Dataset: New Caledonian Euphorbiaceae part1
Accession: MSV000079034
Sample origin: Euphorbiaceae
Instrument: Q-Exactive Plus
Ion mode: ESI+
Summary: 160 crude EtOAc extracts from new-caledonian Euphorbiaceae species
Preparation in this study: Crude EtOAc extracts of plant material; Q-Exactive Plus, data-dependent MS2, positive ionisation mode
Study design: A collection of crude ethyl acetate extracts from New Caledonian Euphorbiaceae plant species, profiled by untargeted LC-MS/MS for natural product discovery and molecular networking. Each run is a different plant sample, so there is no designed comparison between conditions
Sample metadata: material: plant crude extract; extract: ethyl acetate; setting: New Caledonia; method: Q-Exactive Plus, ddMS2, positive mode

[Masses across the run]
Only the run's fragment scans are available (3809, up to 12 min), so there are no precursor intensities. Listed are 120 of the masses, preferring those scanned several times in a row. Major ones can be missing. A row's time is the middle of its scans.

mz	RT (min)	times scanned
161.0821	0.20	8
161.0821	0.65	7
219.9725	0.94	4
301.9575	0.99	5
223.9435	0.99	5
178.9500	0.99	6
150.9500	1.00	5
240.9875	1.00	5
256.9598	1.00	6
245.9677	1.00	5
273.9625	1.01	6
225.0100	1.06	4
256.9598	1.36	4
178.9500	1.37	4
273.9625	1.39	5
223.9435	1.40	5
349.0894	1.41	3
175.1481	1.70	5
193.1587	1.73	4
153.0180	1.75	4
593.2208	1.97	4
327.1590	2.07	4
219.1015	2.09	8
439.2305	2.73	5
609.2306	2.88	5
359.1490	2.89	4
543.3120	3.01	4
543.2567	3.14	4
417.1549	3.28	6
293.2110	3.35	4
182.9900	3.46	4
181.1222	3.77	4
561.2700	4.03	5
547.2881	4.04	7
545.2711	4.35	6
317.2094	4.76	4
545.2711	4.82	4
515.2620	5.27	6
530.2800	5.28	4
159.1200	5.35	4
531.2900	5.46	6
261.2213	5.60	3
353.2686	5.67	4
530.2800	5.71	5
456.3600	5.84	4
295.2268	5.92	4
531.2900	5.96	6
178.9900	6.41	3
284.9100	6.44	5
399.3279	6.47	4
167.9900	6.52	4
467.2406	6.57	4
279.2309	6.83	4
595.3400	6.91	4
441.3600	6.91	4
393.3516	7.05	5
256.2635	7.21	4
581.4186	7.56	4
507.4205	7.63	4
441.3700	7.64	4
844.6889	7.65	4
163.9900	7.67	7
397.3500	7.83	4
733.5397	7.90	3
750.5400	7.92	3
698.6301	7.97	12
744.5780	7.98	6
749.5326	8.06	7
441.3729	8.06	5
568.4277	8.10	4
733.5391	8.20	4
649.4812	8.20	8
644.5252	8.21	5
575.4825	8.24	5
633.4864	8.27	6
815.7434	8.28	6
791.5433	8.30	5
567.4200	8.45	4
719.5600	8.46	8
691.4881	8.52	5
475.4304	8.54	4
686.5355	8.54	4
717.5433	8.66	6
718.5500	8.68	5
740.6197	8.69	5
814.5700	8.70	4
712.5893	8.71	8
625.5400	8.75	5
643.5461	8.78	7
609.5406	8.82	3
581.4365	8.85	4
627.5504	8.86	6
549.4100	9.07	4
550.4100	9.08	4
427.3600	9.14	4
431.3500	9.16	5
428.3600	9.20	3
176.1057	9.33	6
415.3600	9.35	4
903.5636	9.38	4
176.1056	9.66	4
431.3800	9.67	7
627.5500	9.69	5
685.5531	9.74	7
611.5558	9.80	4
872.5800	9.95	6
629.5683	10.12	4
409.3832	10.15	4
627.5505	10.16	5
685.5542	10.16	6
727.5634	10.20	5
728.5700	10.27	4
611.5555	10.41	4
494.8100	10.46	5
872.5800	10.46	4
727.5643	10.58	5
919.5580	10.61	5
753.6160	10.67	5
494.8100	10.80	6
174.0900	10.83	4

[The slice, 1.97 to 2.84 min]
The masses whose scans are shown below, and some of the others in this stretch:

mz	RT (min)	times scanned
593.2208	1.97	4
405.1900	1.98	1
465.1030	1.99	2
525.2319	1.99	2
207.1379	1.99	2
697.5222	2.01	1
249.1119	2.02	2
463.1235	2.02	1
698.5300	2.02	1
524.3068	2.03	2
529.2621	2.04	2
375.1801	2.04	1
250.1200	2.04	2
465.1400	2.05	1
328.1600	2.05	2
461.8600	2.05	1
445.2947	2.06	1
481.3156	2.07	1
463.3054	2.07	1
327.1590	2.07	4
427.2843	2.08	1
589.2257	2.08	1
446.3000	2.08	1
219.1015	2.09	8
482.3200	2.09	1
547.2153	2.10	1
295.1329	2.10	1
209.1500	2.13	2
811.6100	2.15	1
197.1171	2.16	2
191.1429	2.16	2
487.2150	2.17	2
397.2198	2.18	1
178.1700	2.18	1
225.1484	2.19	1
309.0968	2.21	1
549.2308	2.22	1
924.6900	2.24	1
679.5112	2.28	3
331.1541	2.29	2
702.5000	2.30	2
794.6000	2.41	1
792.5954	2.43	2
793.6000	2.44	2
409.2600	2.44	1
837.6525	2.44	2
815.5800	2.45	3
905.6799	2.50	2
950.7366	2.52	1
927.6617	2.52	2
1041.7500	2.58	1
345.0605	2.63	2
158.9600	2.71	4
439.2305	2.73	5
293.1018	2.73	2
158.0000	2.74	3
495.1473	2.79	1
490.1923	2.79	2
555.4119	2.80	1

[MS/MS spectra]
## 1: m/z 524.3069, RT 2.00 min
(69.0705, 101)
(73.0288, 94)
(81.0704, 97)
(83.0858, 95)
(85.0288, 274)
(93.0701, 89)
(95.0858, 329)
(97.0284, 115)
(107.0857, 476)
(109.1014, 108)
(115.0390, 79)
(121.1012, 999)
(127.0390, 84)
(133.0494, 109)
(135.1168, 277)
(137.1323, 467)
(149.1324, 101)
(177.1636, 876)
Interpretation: Level 3: C24H42O11 | [M+NH4]+ | CC(O)C=CC1C(C)CC(OC2OC(COC3OCC(O)(CO)C3O)C(O)C(O)C2O)CC1(C)C or isomer.
Assigned peaks:
69.0705: C5H9+
81.0704: C6H9+
83.0858: C6H11+
85.0288: C4H5O2+
93.0701: C7H9+
95.0858: C7H11+
97.0284: C5H5O2+
107.0857: C8H11+
109.1014: C8H13+
115.0390: C5H7O3+
127.0390: C6H7O3+
133.0494: C5H9O4+
137.1323: C10H17+
149.1324: C11H17+
177.1636: C13H21+

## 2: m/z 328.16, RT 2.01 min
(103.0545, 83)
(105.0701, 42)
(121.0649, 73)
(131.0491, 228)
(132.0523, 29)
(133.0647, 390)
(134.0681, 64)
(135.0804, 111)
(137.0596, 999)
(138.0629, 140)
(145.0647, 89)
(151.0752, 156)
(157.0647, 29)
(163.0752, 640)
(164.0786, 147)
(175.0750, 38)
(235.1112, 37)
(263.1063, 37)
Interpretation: Small ions: 121.0649 C8H9O+, 103.0545 C8H7+.

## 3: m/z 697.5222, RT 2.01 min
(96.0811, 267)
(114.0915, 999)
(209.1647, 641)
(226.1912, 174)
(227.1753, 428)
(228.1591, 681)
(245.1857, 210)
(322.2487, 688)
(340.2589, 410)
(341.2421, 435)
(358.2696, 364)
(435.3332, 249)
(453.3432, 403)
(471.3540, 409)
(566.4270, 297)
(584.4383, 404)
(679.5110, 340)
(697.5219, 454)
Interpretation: Small ions: 114.0915 C6H12NO+, 96.0811 C6H10N+.

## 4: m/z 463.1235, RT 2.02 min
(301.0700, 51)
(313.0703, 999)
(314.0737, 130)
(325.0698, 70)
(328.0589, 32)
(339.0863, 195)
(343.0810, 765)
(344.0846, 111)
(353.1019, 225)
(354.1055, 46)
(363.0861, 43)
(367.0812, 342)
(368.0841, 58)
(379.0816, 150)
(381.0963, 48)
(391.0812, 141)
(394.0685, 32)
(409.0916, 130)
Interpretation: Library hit: Swertiajaponin; C22H22O11; [M+H]+; COc1cc2oc(-c3ccc(O)c(O)c3)cc(=O)c2c(O)c1C1OC(CO)C(O)C(O)C1O. Alternative with the same formula: Isoscoparin (COc1cc(-c2cc(=O)c3c(O)c(C4OC(CO)C(O)C(O)C4O)c(O)cc3o2)ccc1O).
Assigned peaks:
301.0700: C16H13O6+
313.0703: C17H13O6+
339.0863: C19H15O6+
343.0810: C18H15O7+
353.1019: C20H17O6+
367.0812: C20H15O7+
379.0816: C21H15O7+
381.0963: C21H17O7+
391.0812: C22H15O7+
409.0916: C22H17O8+ (3 H2O lost)

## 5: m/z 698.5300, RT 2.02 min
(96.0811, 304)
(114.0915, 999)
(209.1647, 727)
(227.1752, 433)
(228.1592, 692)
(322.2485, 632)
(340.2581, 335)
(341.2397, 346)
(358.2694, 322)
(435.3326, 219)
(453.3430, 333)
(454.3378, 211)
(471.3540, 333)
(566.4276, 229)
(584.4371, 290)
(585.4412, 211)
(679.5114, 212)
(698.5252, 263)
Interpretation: Small ions: 114.0915 C6H12NO+, 96.0811 C6H10N+.

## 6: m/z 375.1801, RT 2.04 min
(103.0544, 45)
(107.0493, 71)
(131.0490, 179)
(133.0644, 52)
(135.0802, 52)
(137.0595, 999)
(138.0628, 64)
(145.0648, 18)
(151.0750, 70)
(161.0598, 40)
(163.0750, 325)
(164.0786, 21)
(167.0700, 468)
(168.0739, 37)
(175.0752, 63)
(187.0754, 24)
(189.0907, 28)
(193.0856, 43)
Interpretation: Tentative: Hexahydrocurcumin (C21H26O6, [M+H]+), COc1cc(CCC(=O)CC(O)CCc2ccc(O)c(OC)c2)ccc1O, or a close isomer.
Assigned peaks:
131.0490: C9H7O+
137.0595: C8H9O2+
145.0648: C10H9O+
163.0750: C10H11O2+
189.0907: C12H13O2+

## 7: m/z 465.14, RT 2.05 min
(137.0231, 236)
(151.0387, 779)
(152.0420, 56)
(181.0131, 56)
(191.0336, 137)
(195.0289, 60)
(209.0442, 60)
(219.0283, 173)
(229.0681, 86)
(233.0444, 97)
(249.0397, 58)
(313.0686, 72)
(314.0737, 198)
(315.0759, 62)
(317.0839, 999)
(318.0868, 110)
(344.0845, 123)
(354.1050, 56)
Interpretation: Small ions: 151.0387 C8H7O3+, 137.0231 C7H5O3+.

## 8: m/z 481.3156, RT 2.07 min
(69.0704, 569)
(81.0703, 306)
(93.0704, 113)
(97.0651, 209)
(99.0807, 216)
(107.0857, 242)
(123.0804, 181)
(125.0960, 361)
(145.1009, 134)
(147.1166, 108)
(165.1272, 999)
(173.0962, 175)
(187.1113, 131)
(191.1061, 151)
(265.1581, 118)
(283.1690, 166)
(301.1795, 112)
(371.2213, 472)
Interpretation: Level 3: C27H44O7 | [M+H]+ | Ecdysterone or isomer | CC(C)(O)CCC(O)C(C)(O)C1CCC2(O)C3=C(CCC12C)C1(C)CC(O)C(O)CC1C(=O)C3.
Assigned peaks:
69.0704: C5H9+
81.0703: C6H9+
93.0704: C7H9+
97.0651: C6H9O+
99.0807: C6H11O+
107.0857: C8H11+
123.0804: C8H11O+
125.0960: C8H13O+
165.1272: C11H17O+
173.0962: C12H13O+
187.1113: C13H15O+
191.1061: C12H15O2+

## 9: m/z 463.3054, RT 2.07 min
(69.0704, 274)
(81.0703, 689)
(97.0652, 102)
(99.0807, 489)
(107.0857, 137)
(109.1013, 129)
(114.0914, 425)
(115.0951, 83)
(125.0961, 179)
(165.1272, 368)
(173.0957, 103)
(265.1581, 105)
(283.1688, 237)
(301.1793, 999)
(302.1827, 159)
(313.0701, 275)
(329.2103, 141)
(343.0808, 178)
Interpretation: Small ions: 173.0957 C12H13O+, 165.1272 C11H17O+, 125.0961 C8H13O+, 114.0914 C6H12NO+, 109.1013 C8H13+, 107.0857 C8H11+, 99.0807 C6H11O+, 97.0652 C6H9O+, 81.0703 C6H9+.

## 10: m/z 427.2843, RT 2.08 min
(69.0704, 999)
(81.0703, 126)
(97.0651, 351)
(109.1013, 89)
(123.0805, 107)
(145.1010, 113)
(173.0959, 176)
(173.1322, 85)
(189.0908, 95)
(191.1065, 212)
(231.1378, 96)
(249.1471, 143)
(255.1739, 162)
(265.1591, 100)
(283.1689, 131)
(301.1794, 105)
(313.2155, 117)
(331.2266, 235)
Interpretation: Small ions: 173.1322 C13H17+, 173.0959 C12H13O+, 145.1010 C11H13+, 123.0805 C8H11O+, 109.1013 C8H13+, 97.0651 C6H9O+, 81.0703 C6H9+.

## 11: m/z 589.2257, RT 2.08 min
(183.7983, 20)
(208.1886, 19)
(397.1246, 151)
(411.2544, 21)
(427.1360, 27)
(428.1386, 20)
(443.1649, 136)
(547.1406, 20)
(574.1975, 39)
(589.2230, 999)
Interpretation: Not annotated.

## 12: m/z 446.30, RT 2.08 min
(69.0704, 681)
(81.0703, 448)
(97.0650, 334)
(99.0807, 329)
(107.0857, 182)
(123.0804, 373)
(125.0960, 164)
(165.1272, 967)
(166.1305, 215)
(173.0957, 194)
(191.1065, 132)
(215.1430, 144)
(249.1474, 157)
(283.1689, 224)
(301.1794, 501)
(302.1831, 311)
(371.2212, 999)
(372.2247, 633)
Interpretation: Small ions: 173.0957 C12H13O+, 165.1272 C11H17O+, 125.0960 C8H13O+, 123.0804 C8H11O+, 107.0857 C8H11+, 99.0807 C6H11O+, 97.0650 C6H9O+, 81.0703 C6H9+.

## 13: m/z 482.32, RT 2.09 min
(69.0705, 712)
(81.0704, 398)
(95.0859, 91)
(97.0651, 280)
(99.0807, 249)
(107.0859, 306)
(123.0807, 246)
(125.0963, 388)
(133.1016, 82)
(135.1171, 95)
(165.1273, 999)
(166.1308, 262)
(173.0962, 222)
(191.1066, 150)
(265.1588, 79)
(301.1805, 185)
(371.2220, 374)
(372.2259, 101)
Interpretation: Tentatively Ecdysterone, CC(C)(O)CCC(O)C(C)(O)C1CCC2(O)C3=CC(=O)C4CC(O)C(O)CC4(C)C3CCC12C (C27H44O7, [M+H]+). The selected precursor is its M+1 isotope peak. Estimated probability 0.67.

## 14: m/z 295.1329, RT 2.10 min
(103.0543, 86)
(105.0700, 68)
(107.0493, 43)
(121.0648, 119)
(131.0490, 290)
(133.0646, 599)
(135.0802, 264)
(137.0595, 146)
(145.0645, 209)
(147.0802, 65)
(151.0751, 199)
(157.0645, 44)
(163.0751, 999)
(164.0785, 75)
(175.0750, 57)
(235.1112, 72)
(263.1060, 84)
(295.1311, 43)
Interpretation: Small ions: 147.0802 C10H11O+, 145.0645 C10H9O+, 135.0802 C9H11O+, 133.0646 C9H9O+, 121.0648 C8H9O+, 105.0700 C8H9+, 103.0543 C8H7+.

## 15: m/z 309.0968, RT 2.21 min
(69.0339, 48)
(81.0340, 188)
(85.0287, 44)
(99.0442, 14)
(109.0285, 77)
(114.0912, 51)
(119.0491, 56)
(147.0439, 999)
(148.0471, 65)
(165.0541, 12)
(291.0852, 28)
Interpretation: Glucopyranose, 1-O-[(2E)-3-(2-hydroxyphenyl)-1-oxo-2-propen-1-yl]-, C15H18O8, [M+H-H2O]+, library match (level 2). SMILES O=C(C=Cc1ccccc1O)OC1OC(CO)C(O)C(O)C1O Stereochemistry is not determined.
Assigned peaks:
69.0339: C4H5O+
81.0340: C5H5O+
85.0287: C4H5O2+
109.0285: C6H5O2+
119.0491: C8H7O+
147.0439: C9H7O2+

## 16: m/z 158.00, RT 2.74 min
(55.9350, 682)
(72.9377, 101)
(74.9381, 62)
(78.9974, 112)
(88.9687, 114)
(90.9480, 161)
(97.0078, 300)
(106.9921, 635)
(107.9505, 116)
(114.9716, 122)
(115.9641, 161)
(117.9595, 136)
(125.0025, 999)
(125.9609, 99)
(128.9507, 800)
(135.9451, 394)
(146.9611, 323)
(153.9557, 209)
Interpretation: Likely inorganic or metal-containing ion. Estimated probability 0.80.

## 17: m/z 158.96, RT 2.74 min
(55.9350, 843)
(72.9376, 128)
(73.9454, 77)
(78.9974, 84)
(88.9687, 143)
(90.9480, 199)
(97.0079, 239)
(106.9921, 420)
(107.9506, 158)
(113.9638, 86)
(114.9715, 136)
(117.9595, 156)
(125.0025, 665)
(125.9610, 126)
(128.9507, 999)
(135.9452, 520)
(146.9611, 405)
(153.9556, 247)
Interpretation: Likely inorganic or metal-containing ion. Estimated probability 0.80.

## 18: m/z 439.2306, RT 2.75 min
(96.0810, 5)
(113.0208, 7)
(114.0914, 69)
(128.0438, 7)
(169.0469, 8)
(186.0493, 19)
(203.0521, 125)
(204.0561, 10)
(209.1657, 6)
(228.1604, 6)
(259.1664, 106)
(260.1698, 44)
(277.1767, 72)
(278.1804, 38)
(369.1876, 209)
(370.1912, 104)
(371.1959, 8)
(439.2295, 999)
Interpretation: Small ions: 114.0914 C6H12NO+.

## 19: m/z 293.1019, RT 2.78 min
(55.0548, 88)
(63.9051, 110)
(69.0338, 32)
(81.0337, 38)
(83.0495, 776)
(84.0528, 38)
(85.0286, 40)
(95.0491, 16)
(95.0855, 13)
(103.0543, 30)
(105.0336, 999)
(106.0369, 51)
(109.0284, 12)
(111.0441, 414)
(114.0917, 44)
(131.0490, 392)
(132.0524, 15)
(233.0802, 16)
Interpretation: Small ions: 111.0441 C6H7O2+, 83.0495 C5H7O+.

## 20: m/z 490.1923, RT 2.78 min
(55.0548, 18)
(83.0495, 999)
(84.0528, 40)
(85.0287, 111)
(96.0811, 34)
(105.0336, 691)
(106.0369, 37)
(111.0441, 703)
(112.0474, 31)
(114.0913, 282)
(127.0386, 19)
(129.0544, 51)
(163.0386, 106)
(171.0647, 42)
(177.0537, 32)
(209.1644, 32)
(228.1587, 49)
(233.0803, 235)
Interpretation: Small ions: 129.0544 C6H9O3+, 114.0913 C6H12NO+, 111.0441 C6H7O2+, 85.0287 C4H5O2+, 83.0495 C5H7O+.

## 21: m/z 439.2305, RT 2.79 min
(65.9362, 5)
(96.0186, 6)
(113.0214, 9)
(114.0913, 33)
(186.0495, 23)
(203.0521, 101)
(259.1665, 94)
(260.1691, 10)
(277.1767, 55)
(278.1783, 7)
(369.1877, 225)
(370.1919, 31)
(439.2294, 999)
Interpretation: Small ions: 114.0913 C6H12NO+.

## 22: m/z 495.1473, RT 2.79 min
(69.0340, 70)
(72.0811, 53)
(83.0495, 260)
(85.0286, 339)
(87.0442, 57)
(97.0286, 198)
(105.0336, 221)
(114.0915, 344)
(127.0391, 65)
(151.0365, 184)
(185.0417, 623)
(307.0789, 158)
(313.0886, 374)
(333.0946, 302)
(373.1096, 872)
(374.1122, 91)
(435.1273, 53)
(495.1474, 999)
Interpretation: Small ions: 127.0391 C6H7O3+, 114.0915 C6H12NO+, 97.0286 C5H5O2+, 87.0442 C4H7O2+, 85.0286 C4H5O2+, 83.0495 C5H7O+, 72.0811 C4H10N+, 69.0340 C4H5O+.

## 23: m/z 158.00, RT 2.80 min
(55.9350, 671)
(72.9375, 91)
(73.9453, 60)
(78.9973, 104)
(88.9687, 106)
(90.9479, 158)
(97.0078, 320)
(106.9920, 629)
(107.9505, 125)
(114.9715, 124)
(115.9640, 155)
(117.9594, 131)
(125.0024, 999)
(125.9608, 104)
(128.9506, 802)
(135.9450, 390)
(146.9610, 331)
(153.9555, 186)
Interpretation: Likely inorganic or metal-containing ion. Estimated probability 0.80.

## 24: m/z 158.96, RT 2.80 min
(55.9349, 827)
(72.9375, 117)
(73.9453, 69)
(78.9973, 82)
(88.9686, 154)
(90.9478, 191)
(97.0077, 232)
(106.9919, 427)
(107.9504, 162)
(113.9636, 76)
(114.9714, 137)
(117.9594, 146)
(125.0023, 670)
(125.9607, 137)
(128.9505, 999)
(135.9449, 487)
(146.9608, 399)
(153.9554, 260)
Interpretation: Likely inorganic or metal-containing ion. Estimated probability 0.80.

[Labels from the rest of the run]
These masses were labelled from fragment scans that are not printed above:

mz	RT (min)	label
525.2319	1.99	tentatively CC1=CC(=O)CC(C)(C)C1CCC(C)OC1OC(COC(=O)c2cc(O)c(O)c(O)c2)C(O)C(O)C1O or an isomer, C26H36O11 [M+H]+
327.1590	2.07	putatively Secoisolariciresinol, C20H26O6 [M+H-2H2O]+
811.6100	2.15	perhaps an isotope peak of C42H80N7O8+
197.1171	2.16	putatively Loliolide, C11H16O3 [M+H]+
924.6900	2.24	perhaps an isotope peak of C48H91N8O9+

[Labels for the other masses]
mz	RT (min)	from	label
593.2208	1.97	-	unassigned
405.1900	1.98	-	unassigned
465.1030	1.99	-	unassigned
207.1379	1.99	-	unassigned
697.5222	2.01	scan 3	unassigned
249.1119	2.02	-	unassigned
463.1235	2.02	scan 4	putatively Swertiajaponin or an isomer, C22H22O11 [M+H]+
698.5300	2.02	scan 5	unassigned
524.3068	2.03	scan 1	tentatively CC(O)C=CC1C(C)CC(OC2OC(COC3OCC(O)(CO)C3O)C(O)C(O)C2O)CC1(C)C or an isomer, C24H42O11 [M+NH4]+
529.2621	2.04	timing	probably [M+Na]+ of the molecule that gives 524.3068 (C24H42O11)
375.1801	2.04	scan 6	tentatively Hexahydrocurcumin or an isomer, C21H26O6 [M+H]+
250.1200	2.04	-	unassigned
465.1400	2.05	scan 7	unassigned
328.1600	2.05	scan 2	unassigned
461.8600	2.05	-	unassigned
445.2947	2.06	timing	probably [M+H-2H2O]+ of the molecule that gives 481.3156 (tentatively Ecdysterone or an isomer)
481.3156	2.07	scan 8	tentatively Ecdysterone or an isomer, C27H44O7 [M+H]+
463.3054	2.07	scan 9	unassigned
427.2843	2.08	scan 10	unassigned
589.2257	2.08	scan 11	unassigned
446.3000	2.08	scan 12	unassigned
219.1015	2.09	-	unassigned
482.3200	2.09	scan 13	perhaps an isotope peak of C27H45O7+
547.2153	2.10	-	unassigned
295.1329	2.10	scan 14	unassigned
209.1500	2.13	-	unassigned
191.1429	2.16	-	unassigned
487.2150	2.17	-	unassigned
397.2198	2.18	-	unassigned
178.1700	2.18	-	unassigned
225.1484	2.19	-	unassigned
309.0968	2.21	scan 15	putatively Glucopyranose, 1-O-[(2E)-3-(2-hydroxyphenyl)-1-oxo-2-propen-1-yl]- or an isomer, C15H18O8 [M+H-H2O]+
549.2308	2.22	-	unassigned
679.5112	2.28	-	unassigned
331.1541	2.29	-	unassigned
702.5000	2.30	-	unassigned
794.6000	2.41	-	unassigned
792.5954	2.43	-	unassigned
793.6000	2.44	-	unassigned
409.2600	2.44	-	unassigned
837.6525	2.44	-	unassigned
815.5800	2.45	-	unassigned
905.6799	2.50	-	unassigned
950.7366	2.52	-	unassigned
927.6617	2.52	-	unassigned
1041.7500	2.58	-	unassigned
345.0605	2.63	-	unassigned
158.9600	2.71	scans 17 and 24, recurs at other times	probably an inorganic or metal-containing ion (perhaps background, or a peak's tail)
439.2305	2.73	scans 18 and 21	unassigned
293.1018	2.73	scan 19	unassigned
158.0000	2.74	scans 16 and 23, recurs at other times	probably an inorganic or metal-containing ion (perhaps background, or a peak's tail)
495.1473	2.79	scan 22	unassigned
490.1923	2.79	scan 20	unassigned
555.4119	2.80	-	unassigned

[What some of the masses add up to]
- At 2.03 min, 2 masses probably come from one molecule, tentatively CC(O)C=CC1C(C)CC(OC2OC(COC3OCC(O)(CO)C3O)C(O)C(O)C2O)CC1(C)C or an isomer (C24H42O11): 524.3068 [M+NH4]+ and 529.2621 [M+Na]+.
- At 2.07 min, 2 masses probably come from one molecule, tentatively Ecdysterone or an isomer (C27H44O7): 481.3156 [M+H]+ and 445.2947 [M+H-2H2O]+.